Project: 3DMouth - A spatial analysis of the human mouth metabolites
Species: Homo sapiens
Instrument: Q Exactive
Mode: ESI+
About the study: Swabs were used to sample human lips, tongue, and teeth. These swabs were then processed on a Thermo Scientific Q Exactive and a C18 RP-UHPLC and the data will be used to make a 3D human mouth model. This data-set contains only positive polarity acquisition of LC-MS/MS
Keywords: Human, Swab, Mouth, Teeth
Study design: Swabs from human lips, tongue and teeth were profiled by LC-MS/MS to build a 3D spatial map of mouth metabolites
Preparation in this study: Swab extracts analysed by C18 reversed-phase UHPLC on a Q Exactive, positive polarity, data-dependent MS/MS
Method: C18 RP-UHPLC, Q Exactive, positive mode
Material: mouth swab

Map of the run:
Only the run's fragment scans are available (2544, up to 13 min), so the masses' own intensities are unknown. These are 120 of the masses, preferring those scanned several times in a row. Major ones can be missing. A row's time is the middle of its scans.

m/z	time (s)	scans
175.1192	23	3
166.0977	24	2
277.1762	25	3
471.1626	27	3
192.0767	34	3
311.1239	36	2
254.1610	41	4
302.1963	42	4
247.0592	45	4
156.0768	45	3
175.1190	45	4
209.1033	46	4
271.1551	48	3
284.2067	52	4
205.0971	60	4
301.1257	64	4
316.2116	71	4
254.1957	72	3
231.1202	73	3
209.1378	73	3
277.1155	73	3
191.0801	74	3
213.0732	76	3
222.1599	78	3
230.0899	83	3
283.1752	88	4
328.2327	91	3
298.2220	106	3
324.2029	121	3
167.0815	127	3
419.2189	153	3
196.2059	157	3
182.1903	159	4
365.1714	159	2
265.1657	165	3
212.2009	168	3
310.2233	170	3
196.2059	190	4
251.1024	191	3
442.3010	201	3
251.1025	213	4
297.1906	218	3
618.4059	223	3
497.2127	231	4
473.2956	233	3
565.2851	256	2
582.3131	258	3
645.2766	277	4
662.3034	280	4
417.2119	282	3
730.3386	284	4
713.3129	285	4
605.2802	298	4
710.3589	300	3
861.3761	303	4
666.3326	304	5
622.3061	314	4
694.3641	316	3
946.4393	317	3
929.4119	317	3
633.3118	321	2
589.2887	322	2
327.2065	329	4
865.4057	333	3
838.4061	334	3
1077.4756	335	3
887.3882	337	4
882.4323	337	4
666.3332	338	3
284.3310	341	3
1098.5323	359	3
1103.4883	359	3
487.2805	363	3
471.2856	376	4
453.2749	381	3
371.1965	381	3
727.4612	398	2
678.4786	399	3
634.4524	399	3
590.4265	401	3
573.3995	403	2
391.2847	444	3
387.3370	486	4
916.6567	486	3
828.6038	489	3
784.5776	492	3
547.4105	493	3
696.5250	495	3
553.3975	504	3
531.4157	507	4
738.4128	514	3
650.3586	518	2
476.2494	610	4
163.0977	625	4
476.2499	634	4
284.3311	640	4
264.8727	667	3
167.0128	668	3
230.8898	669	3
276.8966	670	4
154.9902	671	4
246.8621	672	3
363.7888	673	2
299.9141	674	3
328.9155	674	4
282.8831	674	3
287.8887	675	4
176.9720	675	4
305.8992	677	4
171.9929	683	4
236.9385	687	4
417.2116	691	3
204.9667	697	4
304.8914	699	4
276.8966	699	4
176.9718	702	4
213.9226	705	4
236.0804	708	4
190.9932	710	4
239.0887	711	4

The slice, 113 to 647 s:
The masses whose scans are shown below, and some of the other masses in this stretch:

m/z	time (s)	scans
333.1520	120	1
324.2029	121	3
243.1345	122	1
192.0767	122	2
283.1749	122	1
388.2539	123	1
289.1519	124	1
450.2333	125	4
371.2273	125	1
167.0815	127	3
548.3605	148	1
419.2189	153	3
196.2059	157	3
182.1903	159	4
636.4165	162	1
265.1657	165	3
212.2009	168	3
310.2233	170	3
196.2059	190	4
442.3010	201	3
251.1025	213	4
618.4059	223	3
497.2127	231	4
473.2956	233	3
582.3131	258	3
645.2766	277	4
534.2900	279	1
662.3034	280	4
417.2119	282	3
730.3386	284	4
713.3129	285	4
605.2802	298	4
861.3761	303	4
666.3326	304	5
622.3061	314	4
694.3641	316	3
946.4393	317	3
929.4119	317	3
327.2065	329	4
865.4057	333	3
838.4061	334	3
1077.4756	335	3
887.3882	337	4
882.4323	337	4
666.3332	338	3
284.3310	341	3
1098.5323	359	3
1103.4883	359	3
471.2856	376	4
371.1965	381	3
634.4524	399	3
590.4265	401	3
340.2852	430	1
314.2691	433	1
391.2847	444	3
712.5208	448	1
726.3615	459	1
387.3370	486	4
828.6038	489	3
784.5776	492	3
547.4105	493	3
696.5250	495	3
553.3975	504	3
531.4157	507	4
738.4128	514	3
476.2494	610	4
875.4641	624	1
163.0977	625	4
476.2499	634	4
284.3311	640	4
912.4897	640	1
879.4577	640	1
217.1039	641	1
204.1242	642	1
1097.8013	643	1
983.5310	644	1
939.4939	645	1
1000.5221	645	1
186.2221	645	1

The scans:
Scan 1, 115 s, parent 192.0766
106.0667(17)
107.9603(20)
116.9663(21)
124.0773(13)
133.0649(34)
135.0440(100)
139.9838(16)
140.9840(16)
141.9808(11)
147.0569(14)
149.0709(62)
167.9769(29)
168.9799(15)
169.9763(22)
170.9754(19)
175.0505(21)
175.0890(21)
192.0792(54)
Precursor loses NH3 to 175.0505, HNCO to 149.0709. Ion C9H10N3O2+, likely [M+H]+ of C9H9N3O2; structure open.

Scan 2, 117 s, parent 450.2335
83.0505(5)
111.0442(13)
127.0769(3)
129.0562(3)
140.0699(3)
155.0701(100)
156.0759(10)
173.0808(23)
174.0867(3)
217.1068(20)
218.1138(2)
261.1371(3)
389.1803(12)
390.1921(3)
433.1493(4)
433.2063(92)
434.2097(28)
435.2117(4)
Precursor loses NH3 to 433.2063. Likely 1,4,7,14,17,20-hexaoxacyclohexacosane-8,13,21,26-tetrone, O=C1CCCCC(=O)OCCOCCOC(=O)CCCCC(=O)OCCOCCO1 (C20H32O10, [M+NH4]+). Confidence 0.74. Class: Carboxylic acids and derivatives.
Structure candidates for C20H32O10 [M+NH4]+, most likely first:
  1,4,7,14,17,20-hexaoxacyclohexacosane-8,13,21,26-tetrone, O=C1CCCCC(=O)OCCOCCOC(=O)CCCCC(=O)OCCOCCO1 74%
  not listed 26%

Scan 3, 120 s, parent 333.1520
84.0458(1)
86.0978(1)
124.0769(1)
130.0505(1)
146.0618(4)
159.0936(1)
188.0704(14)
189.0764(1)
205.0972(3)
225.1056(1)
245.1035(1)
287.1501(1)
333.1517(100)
Tentative composition C13H26NaO8+. A better scan would help confirm this.

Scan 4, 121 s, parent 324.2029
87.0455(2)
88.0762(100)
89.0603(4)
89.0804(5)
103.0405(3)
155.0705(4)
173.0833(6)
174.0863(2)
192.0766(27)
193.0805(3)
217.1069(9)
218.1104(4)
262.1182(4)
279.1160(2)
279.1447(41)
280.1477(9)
Precursor loses C2H7N to 279.1447. Tentative composition C14H30NO7+. A better scan would help confirm this. Confidence 0.70.

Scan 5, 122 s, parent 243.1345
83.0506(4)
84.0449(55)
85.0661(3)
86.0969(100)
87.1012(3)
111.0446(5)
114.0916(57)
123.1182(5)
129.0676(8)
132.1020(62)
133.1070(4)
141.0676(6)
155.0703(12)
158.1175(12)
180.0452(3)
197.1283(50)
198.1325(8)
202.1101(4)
Ion C11H19N2O4+, likely [M+H]+ of C11H18N2O4; structure open. Confidence 0.87. Class: Carboxylic acids and derivatives.
Structure candidates for C11H18N2O4 [M+H]+, most likely first:
  Pyroglutamylleucine, CC(C)CC(NC(=O)C1CCC(=O)N1)C(=O)O 13%
  CC(C)CC1NC(=O)C(CCC(=O)O)NC1=O 3%
  not listed 84%

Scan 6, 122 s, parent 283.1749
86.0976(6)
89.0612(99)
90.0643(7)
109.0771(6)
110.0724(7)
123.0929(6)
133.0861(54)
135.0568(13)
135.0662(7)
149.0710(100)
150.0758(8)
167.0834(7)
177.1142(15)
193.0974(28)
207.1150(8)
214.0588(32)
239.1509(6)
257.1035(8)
Composition C12H27O7+; not identified further. Much of the strong signal is not assigned to this ion.

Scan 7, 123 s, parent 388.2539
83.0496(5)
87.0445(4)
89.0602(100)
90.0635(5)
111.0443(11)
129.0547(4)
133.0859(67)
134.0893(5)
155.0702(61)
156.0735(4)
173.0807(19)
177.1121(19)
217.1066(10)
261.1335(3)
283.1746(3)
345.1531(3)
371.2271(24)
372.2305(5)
Precursor loses NH3 to 371.2271. Assigned ions: 371.2271 C16H35O9+, 173.0807 C8H13O4+, 89.0602 C4H9O2+. [M+NH4]+ of C16H34O9; best candidate, uncertain: Octaethylene glycol, OCCOCCOCCOCCOCCOCCOCCOCCO. Confidence 0.54. Class: Organooxygen compounds.
Structure candidates for C16H34O9 [M+NH4]+, most likely first:
  Octaethylene glycol, OCCOCCOCCOCCOCCOCCOCCOCCO 54%
  not listed 46%

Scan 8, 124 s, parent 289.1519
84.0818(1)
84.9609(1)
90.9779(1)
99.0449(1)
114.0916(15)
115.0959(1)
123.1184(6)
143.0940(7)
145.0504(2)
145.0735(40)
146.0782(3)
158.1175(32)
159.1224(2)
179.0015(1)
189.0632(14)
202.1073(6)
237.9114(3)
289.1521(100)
Tentative composition C14H22N2NaO3+. Another ion of the same compound would help confirm this. Confidence 0.84.

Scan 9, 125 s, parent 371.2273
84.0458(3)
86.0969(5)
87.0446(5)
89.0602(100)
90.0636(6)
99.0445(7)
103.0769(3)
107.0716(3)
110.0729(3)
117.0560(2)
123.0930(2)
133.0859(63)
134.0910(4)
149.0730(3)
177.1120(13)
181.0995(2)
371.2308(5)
Appears at about the same time as scan 7, and the two masses fit one molecule, C16H34O9, as [M+NH4]+ there and [M+H]+ here. C16H34O9, seen as [M+H]+; assigned to Octaethylene glycol, OCCOCCOCCOCCOCCOCCOCCOCCO. Confidence 0.91. Class: Organooxygen compounds.
Structure candidates for C16H34O9 [M+H]+, most likely first:
  Octaethylene glycol, OCCOCCOCCOCCOCCOCCOCCOCCO 91%
  not listed 9%

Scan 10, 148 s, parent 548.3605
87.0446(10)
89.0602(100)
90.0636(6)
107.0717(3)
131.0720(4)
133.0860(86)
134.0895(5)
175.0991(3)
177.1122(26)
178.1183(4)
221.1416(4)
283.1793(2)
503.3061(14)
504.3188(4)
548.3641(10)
Ion C24H54NO12+, likely [M+NH4]+ of C24H50O12; structure open. Confidence 0.94. Class: Organooxygen compounds.
Structure candidates for C24H50O12 [M+NH4]+, most likely first:
  CCOCCOCCOCCOCCOCCOCCOCCOCCOCCOCCOCCO (in silico) 8%
  OCCOCCOCCOCCOCCCCOCCOCCOCCOCCOCCOCCO (in silico) 3%
  not listed 89%

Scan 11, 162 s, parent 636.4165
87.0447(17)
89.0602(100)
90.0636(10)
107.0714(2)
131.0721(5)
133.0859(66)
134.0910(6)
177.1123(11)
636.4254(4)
Ion C28H62NO14+, likely [M+NH4]+ of C28H58O14; structure open. Confidence 0.94. Class: Organooxygen compounds.
Structure candidates for C28H58O14 [M+NH4]+, most likely first:
  CCOCCOCCOCCOCCOCCOCCOCCOCCOCCOCCOCCOCCOCCO 19%
  OCCOCCOCCOCCOCCOCCOCCCCOCCOCCOCCOCCOCCOCCO (in silico) 13%
  not listed 68%

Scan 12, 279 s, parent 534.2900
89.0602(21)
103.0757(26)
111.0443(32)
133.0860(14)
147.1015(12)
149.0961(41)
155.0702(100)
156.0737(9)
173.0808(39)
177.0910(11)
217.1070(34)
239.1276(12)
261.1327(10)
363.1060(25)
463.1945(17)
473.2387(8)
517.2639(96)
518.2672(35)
Formula only (level 4): ion C25H44NO11+; adduct uncertain.

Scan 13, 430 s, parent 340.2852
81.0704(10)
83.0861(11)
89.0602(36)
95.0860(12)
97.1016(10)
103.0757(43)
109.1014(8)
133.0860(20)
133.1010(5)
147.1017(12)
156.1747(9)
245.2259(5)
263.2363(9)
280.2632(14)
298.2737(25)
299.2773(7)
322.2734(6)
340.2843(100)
Composition C20H38NO3+; not identified further. Confidence 0.99.

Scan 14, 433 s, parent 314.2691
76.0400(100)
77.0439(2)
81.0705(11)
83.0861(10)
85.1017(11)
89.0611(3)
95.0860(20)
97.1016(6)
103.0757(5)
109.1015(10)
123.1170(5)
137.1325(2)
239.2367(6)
C18H35NO3, seen as [M+H]+. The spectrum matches N-palmitoylglycine, CCCCCCCCCCCCCCCC(=O)NCC(=O)O (MSI level 2). Chain isomers are possible. Compound class: Organic acids and derivatives / Carboxylic acids and derivatives.

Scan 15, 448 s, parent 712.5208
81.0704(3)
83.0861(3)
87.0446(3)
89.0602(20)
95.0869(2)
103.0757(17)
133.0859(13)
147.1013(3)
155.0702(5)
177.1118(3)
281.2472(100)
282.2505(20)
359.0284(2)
Ion C36H74NO12+, likely [M+NH4]+ of C36H70O12; structure open. Confidence 0.93. Class: Fatty Acyls.
Structure candidates for C36H70O12 [M+NH4]+, most likely first:
  CCCCCCC(O)CC=CCCCCCCCC(=O)OCCOCCOCCOCCOCCOCCOCCOCCOCCO (in silico) 7%
  CCCCCCC=CCCCCCCCC(=O)OCCOCCOCCOCCOCCOCCOCCOCCOCCOCCO (in silico) 3%
  not listed 90%

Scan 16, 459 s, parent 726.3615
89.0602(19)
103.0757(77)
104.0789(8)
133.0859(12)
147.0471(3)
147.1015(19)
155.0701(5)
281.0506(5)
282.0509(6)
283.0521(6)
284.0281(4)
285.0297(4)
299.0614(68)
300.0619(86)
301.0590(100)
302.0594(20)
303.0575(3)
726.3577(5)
By mass alone: 103.0757 C5H11O2+, 89.0602 C4H9O2+. No formula scored well. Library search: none.

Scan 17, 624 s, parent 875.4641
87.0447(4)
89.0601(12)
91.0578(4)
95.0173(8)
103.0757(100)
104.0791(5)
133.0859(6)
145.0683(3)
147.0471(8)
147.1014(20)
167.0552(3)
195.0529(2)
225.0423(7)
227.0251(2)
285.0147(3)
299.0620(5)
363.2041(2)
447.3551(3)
By mass alone: 103.0757 C5H11O2+, 89.0601 C4H9O2+. No formula scored well. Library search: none.

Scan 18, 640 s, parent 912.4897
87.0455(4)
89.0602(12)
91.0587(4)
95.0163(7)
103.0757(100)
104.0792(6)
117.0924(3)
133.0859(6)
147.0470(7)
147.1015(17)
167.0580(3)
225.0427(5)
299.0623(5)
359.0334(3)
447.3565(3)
By mass alone: 103.0757 C5H11O2+, 89.0602 C4H9O2+. No formula scored well. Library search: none.

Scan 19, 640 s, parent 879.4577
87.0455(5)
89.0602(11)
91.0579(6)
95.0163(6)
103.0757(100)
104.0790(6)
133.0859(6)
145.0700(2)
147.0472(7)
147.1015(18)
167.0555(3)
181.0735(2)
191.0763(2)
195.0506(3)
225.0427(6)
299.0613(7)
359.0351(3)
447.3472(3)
By mass alone: 103.0757 C5H11O2+, 89.0602 C4H9O2+. No formula scored well. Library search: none.

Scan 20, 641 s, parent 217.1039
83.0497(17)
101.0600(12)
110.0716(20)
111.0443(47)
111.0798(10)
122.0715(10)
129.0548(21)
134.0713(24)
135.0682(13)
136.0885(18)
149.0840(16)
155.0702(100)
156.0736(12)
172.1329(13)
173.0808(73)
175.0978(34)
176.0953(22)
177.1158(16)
No formula scored well. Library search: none.

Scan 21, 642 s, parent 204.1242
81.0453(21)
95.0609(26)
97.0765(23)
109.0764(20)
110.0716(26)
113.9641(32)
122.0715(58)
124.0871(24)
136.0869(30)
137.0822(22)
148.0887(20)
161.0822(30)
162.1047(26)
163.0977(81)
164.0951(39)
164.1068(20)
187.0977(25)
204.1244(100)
Precursor loses NH3 to 187.0977. Composition C10H14N5+; not identified further. A better scan would help confirm this. Confidence 0.98.

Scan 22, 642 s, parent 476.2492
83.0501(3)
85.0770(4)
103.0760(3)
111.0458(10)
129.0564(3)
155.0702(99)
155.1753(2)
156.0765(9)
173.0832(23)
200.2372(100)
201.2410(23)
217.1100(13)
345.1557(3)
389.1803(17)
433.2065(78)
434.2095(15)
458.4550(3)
Formula candidates: C22H38NO10+, score 0.57. The first would be C22H34O10 as [M+NH4]+. If C22H38NO10+: assigned ions: 433.2065 C20H33O10+, 389.1803 C18H29O9+, 200.2372 C13H30N+. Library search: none.

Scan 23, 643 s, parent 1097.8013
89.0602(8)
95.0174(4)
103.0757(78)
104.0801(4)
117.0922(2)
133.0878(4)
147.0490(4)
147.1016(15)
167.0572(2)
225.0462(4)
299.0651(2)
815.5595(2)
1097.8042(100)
By mass alone: 103.0757 C5H11O2+, 89.0602 C4H9O2+. No formula scored well. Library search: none.

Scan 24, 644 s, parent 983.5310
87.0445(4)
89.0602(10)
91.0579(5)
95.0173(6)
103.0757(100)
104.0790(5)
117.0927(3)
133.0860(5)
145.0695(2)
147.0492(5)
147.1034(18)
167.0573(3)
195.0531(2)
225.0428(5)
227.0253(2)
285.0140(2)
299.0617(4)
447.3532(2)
By mass alone: 103.0757 C5H11O2+, 89.0602 C4H9O2+. No formula scored well. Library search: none.

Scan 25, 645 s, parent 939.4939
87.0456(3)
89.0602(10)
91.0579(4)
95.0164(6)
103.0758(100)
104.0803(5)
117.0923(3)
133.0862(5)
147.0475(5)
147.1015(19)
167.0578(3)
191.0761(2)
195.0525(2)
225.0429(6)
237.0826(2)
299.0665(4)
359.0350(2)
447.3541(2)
By mass alone: 103.0758 C5H11O2+, 89.0602 C4H9O2+. No formula scored well. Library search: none.

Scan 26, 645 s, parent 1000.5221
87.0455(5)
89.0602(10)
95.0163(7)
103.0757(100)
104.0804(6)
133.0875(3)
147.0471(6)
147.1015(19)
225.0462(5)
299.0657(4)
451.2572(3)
By mass alone: 103.0757 C5H11O2+, 89.0602 C4H9O2+. No formula scored well. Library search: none.

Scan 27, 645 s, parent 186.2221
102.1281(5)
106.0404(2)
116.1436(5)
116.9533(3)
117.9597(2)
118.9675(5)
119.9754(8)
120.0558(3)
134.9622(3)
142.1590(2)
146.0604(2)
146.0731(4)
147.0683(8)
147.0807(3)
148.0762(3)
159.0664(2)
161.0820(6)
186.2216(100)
Peaks explained: 142.1590 C9H20N+, 116.1436 C7H18N+, 102.1281 C6H16N+. Tentative composition C12H28N+.

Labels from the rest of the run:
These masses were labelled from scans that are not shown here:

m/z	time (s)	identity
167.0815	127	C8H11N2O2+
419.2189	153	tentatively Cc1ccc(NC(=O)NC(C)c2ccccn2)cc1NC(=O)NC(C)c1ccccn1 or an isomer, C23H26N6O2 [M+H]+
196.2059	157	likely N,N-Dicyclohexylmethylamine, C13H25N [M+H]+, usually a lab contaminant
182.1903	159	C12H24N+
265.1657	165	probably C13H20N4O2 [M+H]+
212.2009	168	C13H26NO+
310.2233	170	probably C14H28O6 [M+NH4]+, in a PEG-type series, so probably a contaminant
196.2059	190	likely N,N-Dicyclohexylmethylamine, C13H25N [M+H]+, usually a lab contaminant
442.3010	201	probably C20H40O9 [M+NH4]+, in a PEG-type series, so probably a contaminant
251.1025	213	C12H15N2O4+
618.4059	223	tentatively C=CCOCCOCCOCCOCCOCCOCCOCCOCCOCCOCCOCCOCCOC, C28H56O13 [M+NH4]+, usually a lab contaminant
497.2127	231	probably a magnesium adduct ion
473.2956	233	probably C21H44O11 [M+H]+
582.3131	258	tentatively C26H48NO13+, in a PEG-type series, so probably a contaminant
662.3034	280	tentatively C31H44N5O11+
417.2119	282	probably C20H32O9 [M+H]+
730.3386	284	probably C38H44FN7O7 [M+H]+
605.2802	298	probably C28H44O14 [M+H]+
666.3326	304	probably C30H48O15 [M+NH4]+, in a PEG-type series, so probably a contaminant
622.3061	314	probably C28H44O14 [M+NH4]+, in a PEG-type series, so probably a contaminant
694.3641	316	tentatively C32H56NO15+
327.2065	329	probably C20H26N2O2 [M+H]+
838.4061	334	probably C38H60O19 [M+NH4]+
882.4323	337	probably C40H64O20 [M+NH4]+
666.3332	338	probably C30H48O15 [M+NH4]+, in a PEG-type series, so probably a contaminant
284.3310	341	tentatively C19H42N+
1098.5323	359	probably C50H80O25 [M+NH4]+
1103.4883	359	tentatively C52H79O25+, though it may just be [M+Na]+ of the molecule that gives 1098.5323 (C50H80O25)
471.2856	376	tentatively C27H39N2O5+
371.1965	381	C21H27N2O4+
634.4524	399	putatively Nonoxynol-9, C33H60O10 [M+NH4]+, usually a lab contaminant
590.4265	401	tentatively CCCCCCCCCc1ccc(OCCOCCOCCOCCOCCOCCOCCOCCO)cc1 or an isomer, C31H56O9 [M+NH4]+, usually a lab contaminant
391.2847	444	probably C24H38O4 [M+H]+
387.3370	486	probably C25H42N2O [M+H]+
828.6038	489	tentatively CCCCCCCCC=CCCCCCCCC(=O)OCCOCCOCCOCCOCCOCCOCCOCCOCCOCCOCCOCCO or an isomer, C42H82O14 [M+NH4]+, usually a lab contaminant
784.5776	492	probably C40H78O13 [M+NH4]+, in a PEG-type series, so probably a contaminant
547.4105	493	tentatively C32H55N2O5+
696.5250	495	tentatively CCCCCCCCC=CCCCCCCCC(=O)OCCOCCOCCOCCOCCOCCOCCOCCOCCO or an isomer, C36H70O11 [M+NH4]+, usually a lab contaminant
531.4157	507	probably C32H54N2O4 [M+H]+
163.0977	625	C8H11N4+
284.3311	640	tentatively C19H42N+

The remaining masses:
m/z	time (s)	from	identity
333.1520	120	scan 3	tentatively C13H26NaO8+
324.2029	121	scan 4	tentatively C14H30NO7+
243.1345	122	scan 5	probably C11H18N2O4 [M+H]+
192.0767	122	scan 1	probably C9H9N3O2 [M+H]+
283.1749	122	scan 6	probably C12H27O7+ (the spectrum may be mixed), in a PEG-type series, so probably a contaminant
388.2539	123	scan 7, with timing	probably [M+NH4]+ of the molecule that gives 371.2273 (Octaethylene glycol), usually a lab contaminant
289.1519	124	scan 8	tentatively C14H22N2NaO3+
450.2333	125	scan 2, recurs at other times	likely 1,4,7,14,17,20-hexaoxacyclohexacosane-8,13,21,26-tetrone, C20H32O10 [M+NH4]+, usually a lab contaminant (perhaps background, or a peak's tail)
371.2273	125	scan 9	Octaethylene glycol, C16H34O9 [M+H]+, usually a lab contaminant
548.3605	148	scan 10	probably C24H50O12 [M+NH4]+
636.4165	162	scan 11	probably C28H58O14 [M+NH4]+
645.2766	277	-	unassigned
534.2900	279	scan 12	C25H44NO11+
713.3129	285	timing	probably [M+H-NH3]+ of the molecule that gives 730.3386 (C38H44FN7O7)
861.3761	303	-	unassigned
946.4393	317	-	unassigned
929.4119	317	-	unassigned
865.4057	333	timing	probably [M+H]+ of the molecule that gives 882.4323 (C40H64O20)
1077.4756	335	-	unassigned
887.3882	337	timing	probably [M+Na]+ of the molecule that gives 882.4323 (C40H64O20)
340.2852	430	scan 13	C20H38NO3+
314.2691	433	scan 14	putatively N-palmitoylglycine or an isomer, C18H35NO3 [M+H]+
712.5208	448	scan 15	probably C36H70O12 [M+NH4]+
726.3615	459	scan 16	unassigned
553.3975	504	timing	probably [M+Na]+ of the molecule that gives 531.4157 (C32H54N2O4)
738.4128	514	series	probably a PEG-type polymer or detergent, one of a series 44.026 Da apart in neutral mass
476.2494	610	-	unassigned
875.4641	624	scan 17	unassigned
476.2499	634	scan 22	unassigned
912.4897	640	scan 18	unassigned
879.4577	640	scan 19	unassigned
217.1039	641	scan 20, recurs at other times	unassigned (perhaps background, or a peak's tail)
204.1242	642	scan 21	probably C10H14N5+
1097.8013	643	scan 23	unassigned
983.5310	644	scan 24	unassigned
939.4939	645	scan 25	unassigned
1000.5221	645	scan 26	unassigned
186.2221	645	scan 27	tentatively C12H28N+

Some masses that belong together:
- At 125 s, 2 masses probably come from one molecule, Octaethylene glycol (C16H34O9), usually a lab contaminant: 371.2273 [M+H]+ and 388.2539 [M+NH4]+.
- At 284 s, 2 masses probably come from one molecule, C38H44FN7O7: 730.3386 [M+H]+ and 713.3129 [M+H-NH3]+.
- At 337 s, 3 masses probably come from one molecule, C40H64O20: 882.4323 [M+NH4]+, 865.4057 [M+H]+ and 887.3882 [M+Na]+.
- At 507 s, 2 masses probably come from one molecule, C32H54N2O4: 531.4157 [M+H]+ and 553.3975 [M+Na]+.